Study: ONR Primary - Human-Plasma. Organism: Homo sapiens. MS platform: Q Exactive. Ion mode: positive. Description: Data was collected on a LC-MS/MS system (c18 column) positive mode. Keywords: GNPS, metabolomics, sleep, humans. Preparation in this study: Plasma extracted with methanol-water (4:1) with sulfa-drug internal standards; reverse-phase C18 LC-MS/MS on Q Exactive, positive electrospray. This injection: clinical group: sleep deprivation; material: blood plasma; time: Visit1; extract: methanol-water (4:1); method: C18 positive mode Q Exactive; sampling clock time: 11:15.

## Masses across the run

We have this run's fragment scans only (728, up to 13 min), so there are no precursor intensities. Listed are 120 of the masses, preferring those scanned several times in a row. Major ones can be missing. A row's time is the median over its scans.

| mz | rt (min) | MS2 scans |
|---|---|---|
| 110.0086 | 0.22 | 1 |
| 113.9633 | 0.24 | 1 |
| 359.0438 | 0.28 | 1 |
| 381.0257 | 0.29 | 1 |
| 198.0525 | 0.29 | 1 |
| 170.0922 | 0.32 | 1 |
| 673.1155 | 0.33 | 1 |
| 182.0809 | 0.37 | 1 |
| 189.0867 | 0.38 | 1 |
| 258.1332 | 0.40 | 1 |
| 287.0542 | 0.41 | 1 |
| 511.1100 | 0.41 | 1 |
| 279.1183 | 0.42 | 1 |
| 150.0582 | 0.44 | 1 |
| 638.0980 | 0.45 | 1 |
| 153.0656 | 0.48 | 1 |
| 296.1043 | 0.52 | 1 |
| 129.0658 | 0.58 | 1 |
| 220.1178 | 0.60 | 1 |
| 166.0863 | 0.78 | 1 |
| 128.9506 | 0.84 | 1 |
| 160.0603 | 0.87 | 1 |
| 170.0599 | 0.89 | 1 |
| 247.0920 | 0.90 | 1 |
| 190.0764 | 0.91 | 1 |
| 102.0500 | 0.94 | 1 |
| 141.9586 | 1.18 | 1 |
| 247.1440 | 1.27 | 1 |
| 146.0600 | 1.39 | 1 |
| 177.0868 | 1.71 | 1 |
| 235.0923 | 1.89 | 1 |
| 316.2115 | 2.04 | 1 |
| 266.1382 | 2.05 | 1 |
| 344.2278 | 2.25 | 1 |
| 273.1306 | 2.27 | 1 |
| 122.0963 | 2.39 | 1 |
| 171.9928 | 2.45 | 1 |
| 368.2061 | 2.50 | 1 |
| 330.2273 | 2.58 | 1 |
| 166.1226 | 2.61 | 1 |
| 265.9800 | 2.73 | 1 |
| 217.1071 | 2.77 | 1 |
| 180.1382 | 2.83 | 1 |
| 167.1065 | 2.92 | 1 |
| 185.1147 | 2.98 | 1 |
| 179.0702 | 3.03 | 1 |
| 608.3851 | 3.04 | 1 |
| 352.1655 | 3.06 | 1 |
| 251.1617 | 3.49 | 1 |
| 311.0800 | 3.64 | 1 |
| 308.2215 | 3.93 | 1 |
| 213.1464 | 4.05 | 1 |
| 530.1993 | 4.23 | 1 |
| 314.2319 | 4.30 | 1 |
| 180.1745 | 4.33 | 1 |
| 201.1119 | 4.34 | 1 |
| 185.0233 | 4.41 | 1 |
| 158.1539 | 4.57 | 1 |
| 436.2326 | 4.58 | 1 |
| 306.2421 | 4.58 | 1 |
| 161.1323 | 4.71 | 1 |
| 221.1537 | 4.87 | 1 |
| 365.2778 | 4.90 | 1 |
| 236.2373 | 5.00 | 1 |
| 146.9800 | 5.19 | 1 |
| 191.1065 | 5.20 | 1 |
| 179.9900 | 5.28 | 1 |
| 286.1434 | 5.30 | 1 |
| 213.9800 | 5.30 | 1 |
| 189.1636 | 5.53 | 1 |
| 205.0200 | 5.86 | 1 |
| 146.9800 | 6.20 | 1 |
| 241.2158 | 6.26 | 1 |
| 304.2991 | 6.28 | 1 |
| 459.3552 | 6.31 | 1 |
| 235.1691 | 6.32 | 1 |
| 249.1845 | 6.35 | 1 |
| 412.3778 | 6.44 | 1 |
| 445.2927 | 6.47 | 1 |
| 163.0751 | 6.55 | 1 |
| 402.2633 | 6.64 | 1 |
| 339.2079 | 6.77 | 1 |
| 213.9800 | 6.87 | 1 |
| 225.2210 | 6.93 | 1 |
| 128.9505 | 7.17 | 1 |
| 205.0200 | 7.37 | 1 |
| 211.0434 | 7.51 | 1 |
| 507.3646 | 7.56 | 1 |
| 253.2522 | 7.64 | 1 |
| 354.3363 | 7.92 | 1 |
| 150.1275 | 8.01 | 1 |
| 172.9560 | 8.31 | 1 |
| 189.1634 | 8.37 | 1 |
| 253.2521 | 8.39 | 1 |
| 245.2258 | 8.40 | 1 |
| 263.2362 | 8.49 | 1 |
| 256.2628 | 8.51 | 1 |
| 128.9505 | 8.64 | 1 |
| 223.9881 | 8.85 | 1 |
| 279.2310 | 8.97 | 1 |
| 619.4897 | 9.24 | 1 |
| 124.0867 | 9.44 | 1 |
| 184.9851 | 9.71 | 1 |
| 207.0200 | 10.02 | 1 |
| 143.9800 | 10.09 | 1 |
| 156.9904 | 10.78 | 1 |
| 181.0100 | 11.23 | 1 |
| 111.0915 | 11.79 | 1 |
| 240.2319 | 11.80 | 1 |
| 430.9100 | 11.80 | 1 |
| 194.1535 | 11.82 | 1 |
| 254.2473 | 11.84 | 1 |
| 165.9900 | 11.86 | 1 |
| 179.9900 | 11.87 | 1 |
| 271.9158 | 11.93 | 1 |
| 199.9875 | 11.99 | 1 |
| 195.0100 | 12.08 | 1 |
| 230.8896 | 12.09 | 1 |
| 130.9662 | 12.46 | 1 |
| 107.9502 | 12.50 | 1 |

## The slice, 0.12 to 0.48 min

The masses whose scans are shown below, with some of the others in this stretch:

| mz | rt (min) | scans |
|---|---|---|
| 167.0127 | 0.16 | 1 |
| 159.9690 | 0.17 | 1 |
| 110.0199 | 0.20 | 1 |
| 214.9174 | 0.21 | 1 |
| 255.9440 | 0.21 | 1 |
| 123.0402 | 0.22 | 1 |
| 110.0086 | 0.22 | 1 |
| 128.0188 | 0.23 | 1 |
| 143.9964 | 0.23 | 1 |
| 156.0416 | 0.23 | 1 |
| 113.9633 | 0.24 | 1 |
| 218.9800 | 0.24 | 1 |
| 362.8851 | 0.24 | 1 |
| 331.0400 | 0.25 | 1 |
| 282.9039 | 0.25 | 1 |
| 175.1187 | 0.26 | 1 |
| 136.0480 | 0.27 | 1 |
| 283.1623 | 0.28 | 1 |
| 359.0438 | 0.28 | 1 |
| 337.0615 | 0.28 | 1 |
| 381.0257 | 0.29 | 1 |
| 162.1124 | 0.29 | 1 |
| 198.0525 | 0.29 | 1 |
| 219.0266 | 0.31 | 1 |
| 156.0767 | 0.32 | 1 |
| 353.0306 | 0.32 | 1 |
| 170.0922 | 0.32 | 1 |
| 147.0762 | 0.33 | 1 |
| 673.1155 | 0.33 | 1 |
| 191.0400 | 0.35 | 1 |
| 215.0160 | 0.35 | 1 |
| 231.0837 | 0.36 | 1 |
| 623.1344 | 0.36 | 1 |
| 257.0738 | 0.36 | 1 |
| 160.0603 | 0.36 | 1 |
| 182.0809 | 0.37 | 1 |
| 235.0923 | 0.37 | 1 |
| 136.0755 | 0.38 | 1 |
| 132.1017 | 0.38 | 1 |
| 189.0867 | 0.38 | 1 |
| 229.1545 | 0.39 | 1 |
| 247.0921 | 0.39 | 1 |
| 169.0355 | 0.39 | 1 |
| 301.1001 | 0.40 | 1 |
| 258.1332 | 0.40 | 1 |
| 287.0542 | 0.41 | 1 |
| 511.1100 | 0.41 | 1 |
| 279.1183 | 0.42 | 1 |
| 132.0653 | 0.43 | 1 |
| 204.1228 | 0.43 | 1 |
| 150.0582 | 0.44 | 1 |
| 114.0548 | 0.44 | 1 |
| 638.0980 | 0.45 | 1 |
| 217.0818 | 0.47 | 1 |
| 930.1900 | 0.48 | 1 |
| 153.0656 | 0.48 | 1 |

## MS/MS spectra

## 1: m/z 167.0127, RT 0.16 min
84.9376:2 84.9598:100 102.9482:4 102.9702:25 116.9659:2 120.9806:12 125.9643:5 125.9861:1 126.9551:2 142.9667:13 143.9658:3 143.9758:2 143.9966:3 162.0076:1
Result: Likely inorganic or metal-containing ion.

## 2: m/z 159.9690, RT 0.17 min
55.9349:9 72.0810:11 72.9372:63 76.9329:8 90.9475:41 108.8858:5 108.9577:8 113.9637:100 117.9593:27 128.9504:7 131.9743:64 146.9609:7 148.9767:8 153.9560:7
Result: Likely inorganic or metal-containing ion.

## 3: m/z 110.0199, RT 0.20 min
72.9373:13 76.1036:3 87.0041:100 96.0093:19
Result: Likely inorganic or metal-containing ion.

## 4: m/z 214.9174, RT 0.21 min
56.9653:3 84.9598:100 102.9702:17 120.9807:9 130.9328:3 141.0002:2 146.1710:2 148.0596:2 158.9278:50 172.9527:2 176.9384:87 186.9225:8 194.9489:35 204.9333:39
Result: Likely inorganic or metal-containing ion.

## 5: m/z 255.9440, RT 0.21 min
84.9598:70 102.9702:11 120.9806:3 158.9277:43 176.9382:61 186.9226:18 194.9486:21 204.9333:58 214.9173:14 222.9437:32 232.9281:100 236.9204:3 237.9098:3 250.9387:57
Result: Likely inorganic or metal-containing ion.

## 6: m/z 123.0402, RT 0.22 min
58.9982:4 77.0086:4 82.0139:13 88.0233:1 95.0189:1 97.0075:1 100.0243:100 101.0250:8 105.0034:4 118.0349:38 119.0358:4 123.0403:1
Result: Reads as magnesium adduct ion (MgC4H7N2O+).

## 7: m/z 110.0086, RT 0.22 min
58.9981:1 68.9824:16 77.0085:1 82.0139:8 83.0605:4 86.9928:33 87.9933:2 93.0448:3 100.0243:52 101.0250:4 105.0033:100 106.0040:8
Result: Reads as magnesium adduct ion (MgC3H4NO2+).

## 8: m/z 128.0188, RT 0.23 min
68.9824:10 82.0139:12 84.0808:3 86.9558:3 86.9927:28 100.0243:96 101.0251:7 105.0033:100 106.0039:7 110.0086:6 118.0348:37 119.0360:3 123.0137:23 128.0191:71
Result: Reads as magnesium adduct ion (MgC3H6NO3+).

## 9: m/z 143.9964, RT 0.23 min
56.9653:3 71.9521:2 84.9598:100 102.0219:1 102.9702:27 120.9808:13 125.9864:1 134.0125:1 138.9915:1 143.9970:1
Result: Reads as calcium adduct ion (CaC4H5N2Na+).

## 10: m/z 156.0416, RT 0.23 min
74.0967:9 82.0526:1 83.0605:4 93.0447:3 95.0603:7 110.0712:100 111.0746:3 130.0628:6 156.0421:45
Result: Likely inorganic or metal-containing ion. A better scan would help confirm this.

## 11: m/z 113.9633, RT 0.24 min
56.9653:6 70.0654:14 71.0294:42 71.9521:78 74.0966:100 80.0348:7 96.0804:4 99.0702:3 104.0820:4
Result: Reads as iron adduct ion (FeC2H4NO+). A better scan would help confirm this.

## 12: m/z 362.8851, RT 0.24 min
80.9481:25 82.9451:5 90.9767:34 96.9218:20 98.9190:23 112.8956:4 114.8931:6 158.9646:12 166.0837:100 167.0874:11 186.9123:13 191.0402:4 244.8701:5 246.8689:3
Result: Likely inorganic or metal-containing ion.

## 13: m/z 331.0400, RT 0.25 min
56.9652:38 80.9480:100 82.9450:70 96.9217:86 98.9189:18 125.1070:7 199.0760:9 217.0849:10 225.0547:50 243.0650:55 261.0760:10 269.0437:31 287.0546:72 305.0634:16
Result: Low-mass fragments fit 125.1070 C7H13N2+. Formula: undetermined. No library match.

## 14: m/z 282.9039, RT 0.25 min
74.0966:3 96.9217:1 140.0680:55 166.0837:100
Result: Likely inorganic or metal-containing ion. A better scan would help confirm this.

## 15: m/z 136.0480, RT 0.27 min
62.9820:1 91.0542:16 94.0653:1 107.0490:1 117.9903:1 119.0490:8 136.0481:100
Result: Formula: undetermined. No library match.

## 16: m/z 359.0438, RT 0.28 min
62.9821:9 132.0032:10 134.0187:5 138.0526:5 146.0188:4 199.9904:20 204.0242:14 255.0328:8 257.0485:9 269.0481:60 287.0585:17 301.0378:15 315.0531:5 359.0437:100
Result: Tentative formulas, best first: C15H11N4O5S+ 0.41. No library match.

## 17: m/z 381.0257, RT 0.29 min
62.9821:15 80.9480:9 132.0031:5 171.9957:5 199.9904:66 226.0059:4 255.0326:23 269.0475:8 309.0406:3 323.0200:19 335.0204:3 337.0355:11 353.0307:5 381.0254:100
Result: Best ion formula, uncertain: C14H10ClF4N2O4+.
Peak assignments:
  226.0059 C10H6ClFNO2+
  255.0326 C11H9ClFN2O2+
  309.0406 C12H10ClF4N2O+
  323.0200 C12H8ClF4N2O2+
  335.0204 C13H8ClF4N2O2+
  337.0355 C13H10ClF4N2O2+
  353.0307 C13H10ClF4N2O3+
  381.0254 precursor
Candidates for C14H9ClF4N2O4 [M+H]+, with the chance of each:
  flufenpyr, Cc1c(C(F)(F)F)cnn(-c2cc(OCC(=O)O)c(Cl)cc2F)c1=O (23%)
  something else (77%)

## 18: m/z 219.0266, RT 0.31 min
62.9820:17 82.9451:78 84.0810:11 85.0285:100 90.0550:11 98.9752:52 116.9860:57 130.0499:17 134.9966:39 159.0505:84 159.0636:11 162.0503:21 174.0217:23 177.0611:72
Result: Low-mass fragments fit 130.0499 C5H8NO3+, 90.0550 C3H8NO2+, 85.0285 C4H5O2+. Formula: undetermined. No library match.

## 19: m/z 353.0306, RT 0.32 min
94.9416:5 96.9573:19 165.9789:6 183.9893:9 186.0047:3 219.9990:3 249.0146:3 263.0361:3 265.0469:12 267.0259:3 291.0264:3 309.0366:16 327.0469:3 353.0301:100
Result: Likely metal adduct ion.

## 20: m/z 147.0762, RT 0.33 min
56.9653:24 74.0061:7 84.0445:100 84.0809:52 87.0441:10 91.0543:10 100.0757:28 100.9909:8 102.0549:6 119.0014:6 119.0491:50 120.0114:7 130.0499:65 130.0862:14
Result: [M+H]+ of C5H10N2O3, probably Glutamine, NC(=O)CCC(N)C(=O)O.

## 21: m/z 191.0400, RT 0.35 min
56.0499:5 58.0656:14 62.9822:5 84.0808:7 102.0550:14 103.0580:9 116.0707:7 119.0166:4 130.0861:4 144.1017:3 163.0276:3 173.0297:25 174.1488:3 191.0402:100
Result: Comes out with scan 20, and the two masses fit one molecule, C5H10N2O3, as [M+H]+ there and [M+2Na-H]+ here. Going by this scan only: Losses from the precursor: H2O to 173.0297. Formula: undetermined. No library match.

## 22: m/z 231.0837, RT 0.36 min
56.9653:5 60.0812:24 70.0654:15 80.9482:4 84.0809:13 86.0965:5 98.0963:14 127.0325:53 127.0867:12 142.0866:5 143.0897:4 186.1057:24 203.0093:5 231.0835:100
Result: Low-mass fragments fit 127.0867 C6H11N2O+, 84.0809 C5H10N+, 70.0654 C4H8N+, 60.0812 C3H10N+. Formula: undetermined. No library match.

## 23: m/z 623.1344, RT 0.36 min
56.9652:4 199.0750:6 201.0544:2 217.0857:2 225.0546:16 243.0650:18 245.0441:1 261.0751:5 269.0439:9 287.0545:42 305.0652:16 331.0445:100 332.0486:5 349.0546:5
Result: Tentative formulas, best first: C26H27N2O16+ 0.25. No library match.

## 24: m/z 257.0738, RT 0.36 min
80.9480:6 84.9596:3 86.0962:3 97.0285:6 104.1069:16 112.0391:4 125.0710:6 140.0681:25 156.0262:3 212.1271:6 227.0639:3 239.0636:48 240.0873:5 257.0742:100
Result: Best ion formula, uncertain: C8H14N2NaO6+.
Peak assignments:
  86.0962 C5H12N+
  97.0285 C5H5O2+
  104.1069 C5H14NO+
  112.0391 C5H6NO2+
  125.0710 C6H9N2O+
  140.0681 C5H11NNaO2+
  156.0262 C4H7NNaO4+
  227.0639 C7H12N2NaO5+
  239.0636 C8H12N2NaO5+
  257.0742 precursor
Candidates for C8H14N2O6 [M+Na]+, with the chance of each:
  Ethylenediaminetriacetic acid, O=C(O)CNCCN(CC(=O)O)CC(=O)O (43%)
  something else (57%)

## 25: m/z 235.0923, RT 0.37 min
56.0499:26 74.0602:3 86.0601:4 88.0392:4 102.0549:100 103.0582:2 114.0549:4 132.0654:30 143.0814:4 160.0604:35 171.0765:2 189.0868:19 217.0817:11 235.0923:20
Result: [M+H]+ of C8H14N2O6, probably Ethylenediaminetriacetic acid, O=C(O)CNCCN(CC(=O)O)CC(=O)O. Class: Carboxylic acids and derivatives.
Peak assignments:
  56.0499 C3H6N+
  102.0549 C4H8NO2+ (piece *CCNCC(=O)O)
  132.0654 C5H10NO3+
  160.0604 C6H10NO4+ (piece *CCN(CC(=O)O)CC(=O)O)
  189.0868 C7H13N2O4+
  217.0817 C8H13N2O5+
  235.0923 precursor
Candidates for C8H14N2O6 [M+H]+, with the chance of each:
  Ethylenediaminetriacetic acid, O=C(O)CNCCN(CC(=O)O)CC(=O)O (71%)
  something else (29%)

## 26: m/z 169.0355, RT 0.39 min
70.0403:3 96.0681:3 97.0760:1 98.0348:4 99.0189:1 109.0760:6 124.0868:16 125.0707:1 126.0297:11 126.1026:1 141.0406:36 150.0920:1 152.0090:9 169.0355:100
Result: [M+H]+ of C5H4N4O3, probably Uric acid, O=c1[nH]c(=O)c2[nH]c(O)nc2[nH]1. Class: Imidazopyrimidines.
Peak assignments:
  98.0348 C3H4N3O+
  126.0297 C4H4N3O2+
  141.0406 C4H5N4O2+
  169.0355 precursor
Candidates for C5H4N4O3 [M+H]+, with the chance of each:
  Uric acid, O=c1[nH]c(=O)c2[nH]c(O)nc2[nH]1 (87%)
  2,4-dihydro-1H-pyrazolo[4,3-d]pyrimidine-3,5,7-trione, O=c1[nH]c(=O)c2[nH][nH]c(=O)c2[nH]1 (4%)
  something else (9%)

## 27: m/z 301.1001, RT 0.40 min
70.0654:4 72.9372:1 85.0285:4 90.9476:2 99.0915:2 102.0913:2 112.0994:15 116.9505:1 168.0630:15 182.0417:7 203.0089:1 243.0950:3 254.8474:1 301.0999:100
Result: [M+Na]+ of C10H18N2O7; best candidate, uncertain: Hydroxyethylethylenediaminetriacetic acid, O=C(O)CN(CCO)CCN(CC(=O)O)CC(=O)O. Class: Carboxylic acids and derivatives.
Peak assignments:
  70.0654 C4H8N+
  85.0285 C4H5O2+
  99.0915 C5H11N2+
  102.0913 C5H12NO+
  168.0630 C6H11NNaO3+
  182.0417 C6H9NNaO4+
  243.0950 C8H16N2NaO5+
  301.0999 precursor
Candidates for C10H18N2O7 [M+Na]+, with the chance of each:
  Hydroxyethylethylenediaminetriacetic acid, O=C(O)CN(CCO)CCN(CC(=O)O)CC(=O)O (64%)
  O=CC(O)N(CCN(CCO)CC(=O)O)CC(=O)O (9%)
  something else (27%)

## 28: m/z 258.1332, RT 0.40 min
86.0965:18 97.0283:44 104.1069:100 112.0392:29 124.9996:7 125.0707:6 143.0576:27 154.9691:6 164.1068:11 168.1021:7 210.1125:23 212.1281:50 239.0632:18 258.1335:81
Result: Ion formula C12H20NO5+; adduct and structure open. Class: Carboxylic acids and derivatives.
Peak assignments:
  86.0965 C5H12N+
  97.0283 C5H5O2+
  104.1069 C5H14NO+
  112.0392 C5H6NO2+
  164.1068 C10H14NO+
  168.1021 C9H14NO2+
  210.1125 C11H16NO3+
  212.1281 C11H18NO3+
  258.1335 precursor

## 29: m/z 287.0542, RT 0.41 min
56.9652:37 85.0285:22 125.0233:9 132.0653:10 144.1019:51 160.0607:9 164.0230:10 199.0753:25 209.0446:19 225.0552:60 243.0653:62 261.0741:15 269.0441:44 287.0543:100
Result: Losses from the precursor: H2O to 269.0441, CO2 to 243.0653. Low-mass fragments fit 160.0607 C6H10NO4+, 132.0653 C5H10NO3+, 125.0233 C6H5O3+, 85.0285 C4H5O2+. Formula: undetermined. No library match.

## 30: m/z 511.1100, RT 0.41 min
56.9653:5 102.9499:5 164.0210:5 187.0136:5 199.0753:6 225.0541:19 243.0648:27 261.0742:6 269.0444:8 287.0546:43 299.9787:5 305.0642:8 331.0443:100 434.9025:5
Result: Tentative formulas, best first: C18H24N4NaO10S+ 0.21. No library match.

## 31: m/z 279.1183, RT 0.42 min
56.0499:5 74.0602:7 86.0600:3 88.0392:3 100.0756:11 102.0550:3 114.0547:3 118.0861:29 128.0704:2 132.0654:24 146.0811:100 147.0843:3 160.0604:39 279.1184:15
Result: Comes out with scan 27, and together they fit one molecule, C10H18N2O7, as [M+Na]+ there and [M+H]+ here. [M+H]+ of C10H18N2O7, probably Hydroxyethylethylenediaminetriacetic acid, O=C(O)CN(CCO)CCN(CC(=O)O)CC(=O)O. Class: Carboxylic acids and derivatives.
Peak assignments:
  56.0499 C3H6N+
  74.0602 C3H8NO+
  100.0756 C5H10NO+
  118.0861 C5H12NO2+
  132.0654 C5H10NO3+ (piece *CN(CCO)CC(=O)O)
  146.0811 C6H12NO3+ (piece *CCN(CCO)CC(=O)O)
  160.0604 C6H10NO4+ (piece *CCN(CC(=O)O)CC(=O)O)
  279.1184 precursor
Candidates for C10H18N2O7 [M+H]+, with the chance of each:
  Hydroxyethylethylenediaminetriacetic acid, O=C(O)CN(CCO)CCN(CC(=O)O)CC(=O)O (80%)
  something else (20%)

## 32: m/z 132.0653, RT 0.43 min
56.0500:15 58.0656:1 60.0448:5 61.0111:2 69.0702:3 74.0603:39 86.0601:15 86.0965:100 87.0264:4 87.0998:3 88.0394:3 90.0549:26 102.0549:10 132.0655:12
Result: Best ion formula, uncertain: C5H10NO3+.

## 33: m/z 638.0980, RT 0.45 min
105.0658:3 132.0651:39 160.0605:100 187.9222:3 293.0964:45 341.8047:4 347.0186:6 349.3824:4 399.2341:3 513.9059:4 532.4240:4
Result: Tentative formulas, best first: C26H24NO18+ 0.89. Top candidate: [M+NH4]+ of C26H20O18. Assuming C26H24NO18+: assigned ions: 293.0964 C22H13O+, 160.0605 C6H10NO4+. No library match.

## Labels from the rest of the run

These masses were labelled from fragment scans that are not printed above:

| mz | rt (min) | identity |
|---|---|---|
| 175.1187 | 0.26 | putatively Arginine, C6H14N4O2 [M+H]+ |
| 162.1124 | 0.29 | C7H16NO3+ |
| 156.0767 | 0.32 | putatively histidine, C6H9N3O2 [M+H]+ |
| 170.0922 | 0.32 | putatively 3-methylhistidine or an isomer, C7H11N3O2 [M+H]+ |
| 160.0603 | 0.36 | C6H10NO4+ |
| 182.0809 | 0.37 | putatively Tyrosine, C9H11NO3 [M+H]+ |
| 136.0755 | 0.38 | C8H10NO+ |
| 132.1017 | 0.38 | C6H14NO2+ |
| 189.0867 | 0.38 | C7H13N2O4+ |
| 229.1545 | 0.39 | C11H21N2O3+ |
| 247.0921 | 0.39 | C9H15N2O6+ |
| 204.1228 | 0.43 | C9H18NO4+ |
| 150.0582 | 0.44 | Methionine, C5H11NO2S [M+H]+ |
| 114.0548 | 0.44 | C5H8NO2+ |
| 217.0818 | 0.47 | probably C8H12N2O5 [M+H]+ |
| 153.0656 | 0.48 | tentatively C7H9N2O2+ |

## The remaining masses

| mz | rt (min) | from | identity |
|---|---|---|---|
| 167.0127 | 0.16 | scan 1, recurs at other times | probably an inorganic or metal-containing ion (perhaps background, or a peak's tail) |
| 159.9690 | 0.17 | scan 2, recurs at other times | probably an inorganic or metal-containing ion (perhaps background, or a peak's tail) |
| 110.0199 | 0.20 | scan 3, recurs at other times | probably an inorganic or metal-containing ion (perhaps background, or a peak's tail) |
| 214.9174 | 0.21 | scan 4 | probably an inorganic or metal-containing ion |
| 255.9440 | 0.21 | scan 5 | probably an inorganic or metal-containing ion |
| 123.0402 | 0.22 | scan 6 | probably a magnesium adduct ion |
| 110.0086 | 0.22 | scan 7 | probably a magnesium adduct ion |
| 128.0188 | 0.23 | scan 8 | probably a magnesium adduct ion |
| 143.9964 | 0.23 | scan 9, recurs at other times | probably a calcium adduct ion (perhaps background, or a peak's tail) |
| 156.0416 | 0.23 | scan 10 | probably an inorganic or metal-containing ion |
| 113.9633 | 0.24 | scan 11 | probably an iron adduct ion |
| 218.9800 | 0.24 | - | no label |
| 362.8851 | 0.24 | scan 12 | probably an inorganic or metal-containing ion |
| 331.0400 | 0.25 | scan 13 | no label |
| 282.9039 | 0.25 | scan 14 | probably an inorganic or metal-containing ion |
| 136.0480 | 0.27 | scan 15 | no label |
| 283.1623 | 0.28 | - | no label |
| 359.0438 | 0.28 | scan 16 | no label |
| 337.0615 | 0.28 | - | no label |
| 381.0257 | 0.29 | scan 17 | tentatively C14H10ClF4N2O4+ |
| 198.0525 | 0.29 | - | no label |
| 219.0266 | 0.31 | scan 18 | no label |
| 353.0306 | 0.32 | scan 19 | probably a metal adduct ion |
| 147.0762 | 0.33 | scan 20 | likely Glutamine, C5H10N2O3 [M+H]+ |
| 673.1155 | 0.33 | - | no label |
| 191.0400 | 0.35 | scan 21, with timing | probably [M+2Na-H]+ of the molecule that gives 147.0762 (likely Glutamine) |
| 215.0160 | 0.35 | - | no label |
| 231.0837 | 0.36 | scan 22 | no label |
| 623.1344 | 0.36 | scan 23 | no label |
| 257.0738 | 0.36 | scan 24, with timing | probably [M+Na]+ of the molecule that gives 235.0923 (likely Ethylenediaminetriacetic acid) |
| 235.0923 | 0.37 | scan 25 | likely Ethylenediaminetriacetic acid, C8H14N2O6 [M+H]+ |
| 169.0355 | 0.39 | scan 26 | likely Uric acid, C5H4N4O3 [M+H]+ |
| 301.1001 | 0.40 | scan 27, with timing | probably [M+Na]+ of the molecule that gives 279.1183 (likely Hydroxyethylethylenediaminetriacetic acid), usually a lab contaminant |
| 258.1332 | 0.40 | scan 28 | C12H20NO5+ |
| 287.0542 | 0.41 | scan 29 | no label |
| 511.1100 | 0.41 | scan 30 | no label |
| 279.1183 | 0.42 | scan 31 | likely Hydroxyethylethylenediaminetriacetic acid, C10H18N2O7 [M+H]+, usually a lab contaminant |
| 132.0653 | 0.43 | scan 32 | tentatively C5H10NO3+ |
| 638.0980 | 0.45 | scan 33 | no label |
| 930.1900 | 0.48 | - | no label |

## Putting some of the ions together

- At 0.33 min, 2 masses probably come from one molecule, likely Glutamine (C5H10N2O3): 147.0762 [M+H]+ and 191.0400 [M+2Na-H]+.
- At 0.37 min, 2 masses probably come from one molecule, likely Ethylenediaminetriacetic acid (C8H14N2O6): 235.0923 [M+H]+ and 257.0738 [M+Na]+.
- At 0.42 min, 2 masses probably come from one molecule, likely Hydroxyethylethylenediaminetriacetic acid (C10H18N2O7), usually a lab contaminant: 279.1183 [M+H]+ and 301.1001 [M+Na]+.